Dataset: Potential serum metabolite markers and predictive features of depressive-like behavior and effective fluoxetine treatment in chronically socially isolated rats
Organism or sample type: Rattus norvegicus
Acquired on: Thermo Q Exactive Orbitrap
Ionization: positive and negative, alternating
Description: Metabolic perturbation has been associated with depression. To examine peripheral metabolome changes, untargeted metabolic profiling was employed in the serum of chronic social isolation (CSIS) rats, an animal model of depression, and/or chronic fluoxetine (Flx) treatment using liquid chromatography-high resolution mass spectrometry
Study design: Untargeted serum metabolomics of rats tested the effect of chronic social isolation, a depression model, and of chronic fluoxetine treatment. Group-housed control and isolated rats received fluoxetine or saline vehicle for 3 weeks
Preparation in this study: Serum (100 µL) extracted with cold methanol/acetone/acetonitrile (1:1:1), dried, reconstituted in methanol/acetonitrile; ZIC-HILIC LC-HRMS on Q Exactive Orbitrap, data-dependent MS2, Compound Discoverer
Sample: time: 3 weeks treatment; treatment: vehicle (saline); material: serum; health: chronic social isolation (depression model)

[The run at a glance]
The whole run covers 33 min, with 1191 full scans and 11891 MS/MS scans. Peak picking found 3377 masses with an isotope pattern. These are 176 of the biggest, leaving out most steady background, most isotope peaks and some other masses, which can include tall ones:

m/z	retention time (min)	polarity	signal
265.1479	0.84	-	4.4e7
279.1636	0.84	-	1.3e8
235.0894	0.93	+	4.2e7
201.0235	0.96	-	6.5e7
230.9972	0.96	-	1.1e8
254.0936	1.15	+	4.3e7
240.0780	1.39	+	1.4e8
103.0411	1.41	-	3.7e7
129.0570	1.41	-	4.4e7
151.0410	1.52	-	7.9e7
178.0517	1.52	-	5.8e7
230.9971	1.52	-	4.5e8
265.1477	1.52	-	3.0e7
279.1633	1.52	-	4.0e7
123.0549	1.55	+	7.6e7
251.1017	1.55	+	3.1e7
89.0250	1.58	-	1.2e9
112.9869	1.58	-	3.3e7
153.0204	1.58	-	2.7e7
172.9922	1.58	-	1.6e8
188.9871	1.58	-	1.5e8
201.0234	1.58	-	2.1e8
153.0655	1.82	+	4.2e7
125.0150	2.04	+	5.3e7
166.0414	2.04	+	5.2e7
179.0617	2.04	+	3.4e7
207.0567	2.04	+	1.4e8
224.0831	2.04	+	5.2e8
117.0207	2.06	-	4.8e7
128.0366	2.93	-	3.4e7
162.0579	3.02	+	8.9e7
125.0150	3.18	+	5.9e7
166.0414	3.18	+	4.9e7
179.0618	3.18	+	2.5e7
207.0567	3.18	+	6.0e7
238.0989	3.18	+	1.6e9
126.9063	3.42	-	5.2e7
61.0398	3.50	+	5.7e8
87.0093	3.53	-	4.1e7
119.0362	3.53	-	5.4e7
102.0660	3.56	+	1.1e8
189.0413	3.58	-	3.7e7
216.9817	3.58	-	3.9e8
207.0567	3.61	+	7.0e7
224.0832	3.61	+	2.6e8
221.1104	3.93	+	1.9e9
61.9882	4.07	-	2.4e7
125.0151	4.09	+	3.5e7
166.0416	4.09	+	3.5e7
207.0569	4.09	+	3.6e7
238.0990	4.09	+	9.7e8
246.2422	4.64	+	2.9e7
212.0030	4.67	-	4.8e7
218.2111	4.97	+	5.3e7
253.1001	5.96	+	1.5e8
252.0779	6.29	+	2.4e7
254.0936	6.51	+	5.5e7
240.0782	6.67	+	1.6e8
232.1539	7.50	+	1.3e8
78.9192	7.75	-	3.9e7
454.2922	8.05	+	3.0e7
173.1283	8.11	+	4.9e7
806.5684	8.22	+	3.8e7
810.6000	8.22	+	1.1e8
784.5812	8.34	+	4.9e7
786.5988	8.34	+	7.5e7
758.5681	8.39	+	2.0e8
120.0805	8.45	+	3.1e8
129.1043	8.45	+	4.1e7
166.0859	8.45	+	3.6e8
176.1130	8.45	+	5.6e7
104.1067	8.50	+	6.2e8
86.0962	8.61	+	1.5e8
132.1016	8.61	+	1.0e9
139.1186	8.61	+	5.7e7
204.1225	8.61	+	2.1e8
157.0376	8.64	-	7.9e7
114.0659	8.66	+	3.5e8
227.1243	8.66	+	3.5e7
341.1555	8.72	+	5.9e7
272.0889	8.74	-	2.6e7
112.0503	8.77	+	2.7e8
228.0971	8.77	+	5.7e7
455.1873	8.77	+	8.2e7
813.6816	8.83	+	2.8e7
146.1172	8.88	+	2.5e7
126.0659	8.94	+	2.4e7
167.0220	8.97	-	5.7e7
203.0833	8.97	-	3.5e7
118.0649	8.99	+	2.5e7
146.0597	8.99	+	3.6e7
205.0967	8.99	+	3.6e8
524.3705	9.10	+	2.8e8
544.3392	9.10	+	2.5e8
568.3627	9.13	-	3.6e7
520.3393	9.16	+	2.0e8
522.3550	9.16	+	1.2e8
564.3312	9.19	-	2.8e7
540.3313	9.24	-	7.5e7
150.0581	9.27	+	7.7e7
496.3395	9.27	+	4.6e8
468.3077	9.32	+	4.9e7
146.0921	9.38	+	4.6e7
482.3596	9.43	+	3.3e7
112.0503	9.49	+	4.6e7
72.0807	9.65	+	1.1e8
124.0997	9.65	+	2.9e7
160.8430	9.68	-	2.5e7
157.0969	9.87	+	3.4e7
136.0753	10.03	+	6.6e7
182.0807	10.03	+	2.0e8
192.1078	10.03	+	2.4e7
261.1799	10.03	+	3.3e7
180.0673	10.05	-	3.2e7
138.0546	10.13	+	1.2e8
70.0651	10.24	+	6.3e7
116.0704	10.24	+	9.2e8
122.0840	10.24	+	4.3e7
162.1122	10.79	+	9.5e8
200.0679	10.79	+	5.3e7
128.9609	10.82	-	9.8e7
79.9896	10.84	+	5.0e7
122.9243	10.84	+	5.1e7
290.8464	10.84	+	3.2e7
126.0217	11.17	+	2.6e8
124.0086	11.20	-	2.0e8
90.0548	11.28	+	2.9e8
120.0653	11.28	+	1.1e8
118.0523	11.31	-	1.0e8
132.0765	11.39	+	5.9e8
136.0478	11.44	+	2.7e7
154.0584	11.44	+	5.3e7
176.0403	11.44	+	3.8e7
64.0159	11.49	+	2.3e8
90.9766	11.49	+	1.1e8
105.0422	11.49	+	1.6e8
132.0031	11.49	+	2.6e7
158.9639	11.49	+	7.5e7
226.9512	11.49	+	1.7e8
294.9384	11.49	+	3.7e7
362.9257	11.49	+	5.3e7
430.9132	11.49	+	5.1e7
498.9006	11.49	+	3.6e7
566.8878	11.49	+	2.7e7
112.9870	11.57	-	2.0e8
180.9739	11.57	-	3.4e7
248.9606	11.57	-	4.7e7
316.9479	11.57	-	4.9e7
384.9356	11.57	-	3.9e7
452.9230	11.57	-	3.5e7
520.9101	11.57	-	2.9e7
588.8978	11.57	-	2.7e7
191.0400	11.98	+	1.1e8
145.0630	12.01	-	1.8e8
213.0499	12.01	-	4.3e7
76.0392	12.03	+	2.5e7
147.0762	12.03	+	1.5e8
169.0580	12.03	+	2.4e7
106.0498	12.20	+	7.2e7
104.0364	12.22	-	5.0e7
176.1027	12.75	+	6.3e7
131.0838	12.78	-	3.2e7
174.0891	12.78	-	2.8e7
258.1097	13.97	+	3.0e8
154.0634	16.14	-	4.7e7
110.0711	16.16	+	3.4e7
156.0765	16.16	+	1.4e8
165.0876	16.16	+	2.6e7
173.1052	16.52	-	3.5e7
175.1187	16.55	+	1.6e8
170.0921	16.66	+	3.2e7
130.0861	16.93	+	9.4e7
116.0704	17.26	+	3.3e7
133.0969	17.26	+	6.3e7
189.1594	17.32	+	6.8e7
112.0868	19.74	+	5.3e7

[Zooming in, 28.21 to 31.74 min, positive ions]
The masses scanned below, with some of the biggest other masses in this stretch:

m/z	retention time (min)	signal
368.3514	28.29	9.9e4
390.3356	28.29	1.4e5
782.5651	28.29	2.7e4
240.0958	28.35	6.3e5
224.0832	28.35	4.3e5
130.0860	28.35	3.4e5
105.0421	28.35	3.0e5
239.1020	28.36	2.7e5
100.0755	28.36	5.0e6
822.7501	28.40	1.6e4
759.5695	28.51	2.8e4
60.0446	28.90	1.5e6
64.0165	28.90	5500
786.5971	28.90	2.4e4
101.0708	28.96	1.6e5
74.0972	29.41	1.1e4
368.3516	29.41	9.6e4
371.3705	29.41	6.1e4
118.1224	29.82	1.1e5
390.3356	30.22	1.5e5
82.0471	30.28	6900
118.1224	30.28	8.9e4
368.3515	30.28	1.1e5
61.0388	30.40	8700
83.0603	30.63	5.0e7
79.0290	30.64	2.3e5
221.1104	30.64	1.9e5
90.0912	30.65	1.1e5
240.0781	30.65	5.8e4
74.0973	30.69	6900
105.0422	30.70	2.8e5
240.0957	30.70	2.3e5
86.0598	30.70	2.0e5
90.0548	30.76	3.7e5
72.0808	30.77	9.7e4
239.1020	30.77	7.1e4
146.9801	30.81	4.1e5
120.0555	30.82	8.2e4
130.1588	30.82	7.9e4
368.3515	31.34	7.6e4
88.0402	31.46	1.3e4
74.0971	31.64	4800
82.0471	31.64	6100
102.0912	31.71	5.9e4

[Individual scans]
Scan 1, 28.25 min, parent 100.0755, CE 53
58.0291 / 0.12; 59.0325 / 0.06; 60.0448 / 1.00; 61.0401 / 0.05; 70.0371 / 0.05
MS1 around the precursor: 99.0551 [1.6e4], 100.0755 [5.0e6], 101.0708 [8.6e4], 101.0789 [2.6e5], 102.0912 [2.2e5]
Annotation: The ion is C5H10NO+. (p = 1.00)

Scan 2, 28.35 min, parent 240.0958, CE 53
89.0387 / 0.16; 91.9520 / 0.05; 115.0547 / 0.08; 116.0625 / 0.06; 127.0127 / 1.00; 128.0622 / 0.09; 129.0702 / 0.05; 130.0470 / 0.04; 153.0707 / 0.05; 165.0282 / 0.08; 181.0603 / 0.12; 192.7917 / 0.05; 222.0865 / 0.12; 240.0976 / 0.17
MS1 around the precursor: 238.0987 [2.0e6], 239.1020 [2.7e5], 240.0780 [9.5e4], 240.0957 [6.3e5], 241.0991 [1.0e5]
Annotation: Mass differences fit H2O to 222.0865. The ion is C13H17ClNO+. The selected precursor is its M+2 isotope peak.

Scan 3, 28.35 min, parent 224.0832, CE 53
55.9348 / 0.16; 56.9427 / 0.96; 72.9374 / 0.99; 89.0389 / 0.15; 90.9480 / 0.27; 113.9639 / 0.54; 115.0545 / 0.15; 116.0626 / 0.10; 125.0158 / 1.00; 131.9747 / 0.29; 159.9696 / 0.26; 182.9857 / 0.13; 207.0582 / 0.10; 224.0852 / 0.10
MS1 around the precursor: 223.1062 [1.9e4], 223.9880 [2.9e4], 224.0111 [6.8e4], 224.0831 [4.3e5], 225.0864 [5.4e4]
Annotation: Mass differences fit NH3 to 207.0582. No formula scored well. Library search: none.

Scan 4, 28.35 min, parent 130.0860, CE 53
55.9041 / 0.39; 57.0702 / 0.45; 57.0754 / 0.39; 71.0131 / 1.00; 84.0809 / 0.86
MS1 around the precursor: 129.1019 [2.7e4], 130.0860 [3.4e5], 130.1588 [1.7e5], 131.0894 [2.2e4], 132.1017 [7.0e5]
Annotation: Mass differences fit CH2O2 to 84.0809, C3H9N to 71.0131. Likely formula C6H11NO2 ([M+H]+, ion C6H12NO2+). (p = 0.76). Class: Carboxylic acids and derivatives.
Possible structures for C6H11NO2 [M+H]+ (probability): Pipecolic acid, O=C(O)C1CCCCN1, p=0.11 | 2-formyl-3-methylbutanamide, CC(C)C(C=O)C(N)=O, p=0.03 | none of these, p=0.86

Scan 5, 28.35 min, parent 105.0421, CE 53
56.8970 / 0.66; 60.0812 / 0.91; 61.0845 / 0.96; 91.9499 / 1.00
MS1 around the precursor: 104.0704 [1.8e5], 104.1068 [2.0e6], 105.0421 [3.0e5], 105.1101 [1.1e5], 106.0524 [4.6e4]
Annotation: The ion is C4H6N2Na+. This ion alone may not settle the call. Some main peaks are unassigned, so the spectrum may be mixed.

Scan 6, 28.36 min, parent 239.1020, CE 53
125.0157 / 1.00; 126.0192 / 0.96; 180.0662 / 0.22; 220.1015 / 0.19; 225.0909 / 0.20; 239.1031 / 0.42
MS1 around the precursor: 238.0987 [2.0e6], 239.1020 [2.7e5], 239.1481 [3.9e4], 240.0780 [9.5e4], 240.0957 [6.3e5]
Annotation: The ion is C13H17ClNO+. The selected precursor is its M+1 isotope peak.

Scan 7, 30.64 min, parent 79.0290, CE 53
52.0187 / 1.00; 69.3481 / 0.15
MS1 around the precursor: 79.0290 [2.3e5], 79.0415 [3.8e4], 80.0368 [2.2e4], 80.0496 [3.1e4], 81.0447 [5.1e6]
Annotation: Mass differences fit HCN to 52.0187. Likely formula C4H2N2 ([M+H]+, ion C4H3N2+). This scan alone may not settle the call. (p = 0.78)

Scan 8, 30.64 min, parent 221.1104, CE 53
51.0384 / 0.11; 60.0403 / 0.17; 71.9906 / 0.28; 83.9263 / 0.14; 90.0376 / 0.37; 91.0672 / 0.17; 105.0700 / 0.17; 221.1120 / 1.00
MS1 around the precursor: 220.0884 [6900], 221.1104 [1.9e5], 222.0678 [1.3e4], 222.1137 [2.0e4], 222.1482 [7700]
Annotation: Tentatively Xylazine, Cc1cccc(C)c1NC1=NCCCS1 or a related isomer (C12H16N2S, [M+H]+). (p = 0.68). Class: Benzene and substituted derivatives.
Possible structures for C12H16N2S [M+H]+ (probability): Xylazine, Cc1cccc(C)c1NC1=NCCCS1, p=0.37 | N-(2-phenylethyl)-5,6-dihydro-4H-1,3-thiazin-2-amine, c1ccc(CCNC2=NCCCS2)cc1, p=0.04 | none of these, p=0.59

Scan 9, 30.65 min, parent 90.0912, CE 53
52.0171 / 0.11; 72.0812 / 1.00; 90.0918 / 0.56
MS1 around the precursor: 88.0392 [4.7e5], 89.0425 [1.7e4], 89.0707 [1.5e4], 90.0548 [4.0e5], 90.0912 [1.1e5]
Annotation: Mass differences fit H2O to 72.0812. [M+H]+ of C4H11NO, probably Dimethylethanolamine, CN(C)CCO. (p = 0.72) Class: Organonitrogen compounds. This scan alone may not settle the call. The spectrum may be mixed.
Possible structures for C4H11NO [M+H]+ (probability): Dimethylethanolamine, CN(C)CCO, p=0.72 | none of these, p=0.28

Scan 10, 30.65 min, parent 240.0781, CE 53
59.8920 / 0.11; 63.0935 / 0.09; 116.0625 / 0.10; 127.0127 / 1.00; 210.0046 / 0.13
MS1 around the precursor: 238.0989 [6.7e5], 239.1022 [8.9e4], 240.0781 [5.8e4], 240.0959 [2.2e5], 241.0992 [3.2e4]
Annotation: Tentative composition C12H15ClNO2+. This scan alone may not settle the call. Some main peaks are unassigned, so the spectrum may be mixed. The spectrum may be mixed.

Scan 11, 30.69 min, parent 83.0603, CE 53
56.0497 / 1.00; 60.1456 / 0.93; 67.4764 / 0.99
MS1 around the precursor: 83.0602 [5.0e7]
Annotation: Mass differences fit HCN to 56.0497. The ion is C4H7N2+. This scan alone may not settle the call. Some main peaks are unassigned, so the spectrum may be mixed.

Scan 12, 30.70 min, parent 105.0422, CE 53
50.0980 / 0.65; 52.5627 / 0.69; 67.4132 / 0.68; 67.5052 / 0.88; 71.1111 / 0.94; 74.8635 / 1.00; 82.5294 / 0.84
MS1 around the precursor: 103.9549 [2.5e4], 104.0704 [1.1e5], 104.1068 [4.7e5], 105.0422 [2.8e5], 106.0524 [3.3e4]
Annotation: The ion is C4H6N2Na+. This ion alone may not settle the call. Some main peaks are unassigned, so the spectrum may be mixed.

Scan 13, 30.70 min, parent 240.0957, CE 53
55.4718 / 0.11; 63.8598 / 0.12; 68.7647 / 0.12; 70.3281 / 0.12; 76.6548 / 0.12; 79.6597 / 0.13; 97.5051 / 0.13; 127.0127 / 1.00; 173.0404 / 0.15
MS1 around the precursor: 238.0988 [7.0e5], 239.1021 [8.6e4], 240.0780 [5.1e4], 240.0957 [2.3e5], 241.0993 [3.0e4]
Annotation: The ion is C13H17ClNO+. The selected precursor is its M+2 isotope peak.

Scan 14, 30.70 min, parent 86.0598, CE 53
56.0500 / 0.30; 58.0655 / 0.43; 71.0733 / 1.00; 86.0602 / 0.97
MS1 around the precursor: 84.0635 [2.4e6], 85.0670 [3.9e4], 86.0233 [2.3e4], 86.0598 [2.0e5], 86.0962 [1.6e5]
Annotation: Mass differences fit CO to 58.0655, CH2O to 56.0500. Likely formula C4H7NO ([M+H]+, ion C4H8NO+).

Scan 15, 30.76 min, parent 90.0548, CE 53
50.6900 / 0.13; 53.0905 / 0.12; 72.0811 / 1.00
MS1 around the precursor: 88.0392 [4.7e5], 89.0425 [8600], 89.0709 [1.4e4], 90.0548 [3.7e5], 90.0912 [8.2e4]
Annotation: The ion is C3H8NO2+. This scan alone may not settle the call. Some main peaks are unassigned, so the spectrum may be mixed.

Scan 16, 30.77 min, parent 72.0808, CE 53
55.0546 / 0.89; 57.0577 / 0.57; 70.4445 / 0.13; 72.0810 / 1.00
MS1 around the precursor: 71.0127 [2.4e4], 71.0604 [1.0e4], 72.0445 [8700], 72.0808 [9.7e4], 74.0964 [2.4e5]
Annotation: Mass differences fit NH3 to 55.0546. Likely formula C4H9N ([M+H]+, ion C4H10N+). This scan alone may not settle the call. (p = 0.71).
Possible structures for C4H9N [M+H]+ (probability): Pyrrolidine, C1CCNC1, p=0.24 | N-methylprop-1-en-2-amine, C=C(C)NC, p=0.03 | none of these, p=0.73

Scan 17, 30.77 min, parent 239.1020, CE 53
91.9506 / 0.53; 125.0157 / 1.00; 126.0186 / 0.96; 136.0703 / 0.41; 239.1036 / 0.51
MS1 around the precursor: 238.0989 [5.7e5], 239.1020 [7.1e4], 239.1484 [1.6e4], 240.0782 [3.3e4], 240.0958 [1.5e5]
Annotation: The ion is C13H17ClNO+. The selected precursor is its M+1 isotope peak.

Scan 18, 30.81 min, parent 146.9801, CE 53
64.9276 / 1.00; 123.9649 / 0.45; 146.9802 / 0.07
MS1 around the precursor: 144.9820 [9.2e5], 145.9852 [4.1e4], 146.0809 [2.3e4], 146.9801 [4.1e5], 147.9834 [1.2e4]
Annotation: Likely inorganic or metal-containing ion. (p = 0.65)

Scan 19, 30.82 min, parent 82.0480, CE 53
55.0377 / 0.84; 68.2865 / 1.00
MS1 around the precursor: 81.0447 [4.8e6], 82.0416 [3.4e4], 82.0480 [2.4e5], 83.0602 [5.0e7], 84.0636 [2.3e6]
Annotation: Mass differences fit HCN to 55.0377. The ion is C4H5N2+. The selected precursor is its M+1 isotope peak.

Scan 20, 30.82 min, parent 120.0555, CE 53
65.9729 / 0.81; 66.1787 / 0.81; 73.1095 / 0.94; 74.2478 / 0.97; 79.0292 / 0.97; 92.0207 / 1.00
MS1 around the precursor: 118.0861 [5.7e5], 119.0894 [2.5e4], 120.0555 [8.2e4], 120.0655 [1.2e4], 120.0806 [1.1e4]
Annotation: Tentative composition C6H6N3+. Some main peaks are unassigned, so the spectrum may be mixed.

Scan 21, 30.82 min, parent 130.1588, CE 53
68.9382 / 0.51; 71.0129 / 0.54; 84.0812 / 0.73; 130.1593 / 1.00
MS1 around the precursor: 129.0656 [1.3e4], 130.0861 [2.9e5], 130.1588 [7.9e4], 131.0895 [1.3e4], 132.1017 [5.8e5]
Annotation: Tentative composition C8H20N+. Some main peaks are unassigned, so the spectrum may be mixed. The spectrum may be mixed.

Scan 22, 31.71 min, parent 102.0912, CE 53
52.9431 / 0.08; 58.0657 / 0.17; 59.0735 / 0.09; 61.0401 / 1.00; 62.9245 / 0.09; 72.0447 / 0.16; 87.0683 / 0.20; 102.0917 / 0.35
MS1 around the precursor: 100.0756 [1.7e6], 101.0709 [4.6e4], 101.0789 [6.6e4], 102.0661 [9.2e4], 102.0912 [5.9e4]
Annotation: Tentative composition C5H12NO+. The spectrum may be mixed.

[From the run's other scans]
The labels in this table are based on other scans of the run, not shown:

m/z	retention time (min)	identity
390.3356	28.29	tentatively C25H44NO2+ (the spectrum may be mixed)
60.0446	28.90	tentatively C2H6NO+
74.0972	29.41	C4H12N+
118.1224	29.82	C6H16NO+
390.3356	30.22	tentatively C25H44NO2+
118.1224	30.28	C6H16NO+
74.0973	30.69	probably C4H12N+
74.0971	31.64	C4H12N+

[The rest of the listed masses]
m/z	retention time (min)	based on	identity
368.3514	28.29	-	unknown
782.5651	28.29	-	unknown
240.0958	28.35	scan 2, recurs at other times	perhaps an isotope peak of C13H17ClNO+ (perhaps background, or a peak's tail)
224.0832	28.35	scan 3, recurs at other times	unknown (perhaps background, or a peak's tail)
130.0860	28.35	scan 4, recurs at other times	probably C6H11NO2 [M+H]+ (perhaps background, or a peak's tail)
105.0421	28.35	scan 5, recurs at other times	probably C4H6N2Na+ (the spectrum may be mixed) (perhaps background, or a peak's tail)
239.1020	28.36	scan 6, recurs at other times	perhaps an isotope peak of C13H17ClNO+ (perhaps background, or a peak's tail)
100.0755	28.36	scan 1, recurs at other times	C5H10NO+ (perhaps background, or a peak's tail)
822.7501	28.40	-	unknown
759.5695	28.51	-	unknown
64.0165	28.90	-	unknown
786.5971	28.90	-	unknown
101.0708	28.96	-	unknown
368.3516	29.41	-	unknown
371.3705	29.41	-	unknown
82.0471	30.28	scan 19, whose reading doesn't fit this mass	unknown
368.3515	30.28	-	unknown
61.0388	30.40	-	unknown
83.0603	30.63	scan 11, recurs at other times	probably C4H7N2+ (the spectrum may be mixed) (perhaps background, or a peak's tail)
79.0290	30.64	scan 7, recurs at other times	probably C4H2N2 [M+H]+ (perhaps background, or a peak's tail)
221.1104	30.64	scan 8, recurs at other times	tentatively Xylazine or an isomer, C12H16N2S [M+H]+ (perhaps background, or a peak's tail)
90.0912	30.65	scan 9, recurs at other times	likely Dimethylethanolamine, C4H11NO [M+H]+ (the spectrum may be mixed) (perhaps background, or a peak's tail)
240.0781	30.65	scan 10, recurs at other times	tentatively C12H15ClNO2+ (the spectrum may be mixed) (perhaps background, or a peak's tail)
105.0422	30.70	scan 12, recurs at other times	probably C4H6N2Na+ (the spectrum may be mixed) (perhaps background, or a peak's tail)
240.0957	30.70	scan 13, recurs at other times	perhaps an isotope peak of C13H17ClNO+ (perhaps background, or a peak's tail)
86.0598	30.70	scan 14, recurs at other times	probably C4H7NO [M+H]+ (perhaps background, or a peak's tail)
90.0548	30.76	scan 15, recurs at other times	probably C3H8NO2+ (the spectrum may be mixed) (perhaps background, or a peak's tail)
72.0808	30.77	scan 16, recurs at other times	probably C4H9N [M+H]+ (perhaps background, or a peak's tail)
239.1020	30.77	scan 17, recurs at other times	perhaps an isotope peak of C13H17ClNO+ (perhaps background, or a peak's tail)
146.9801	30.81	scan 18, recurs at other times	probably an inorganic or metal-containing ion (perhaps background, or a peak's tail)
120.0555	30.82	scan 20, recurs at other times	tentatively C6H6N3+ (the spectrum may be mixed) (perhaps background, or a peak's tail)
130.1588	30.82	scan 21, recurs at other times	tentatively C8H20N+ (the spectrum may be mixed) (perhaps background, or a peak's tail)
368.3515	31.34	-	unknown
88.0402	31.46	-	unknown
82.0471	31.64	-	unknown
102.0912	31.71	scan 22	tentatively C5H12NO+ (the spectrum may be mixed)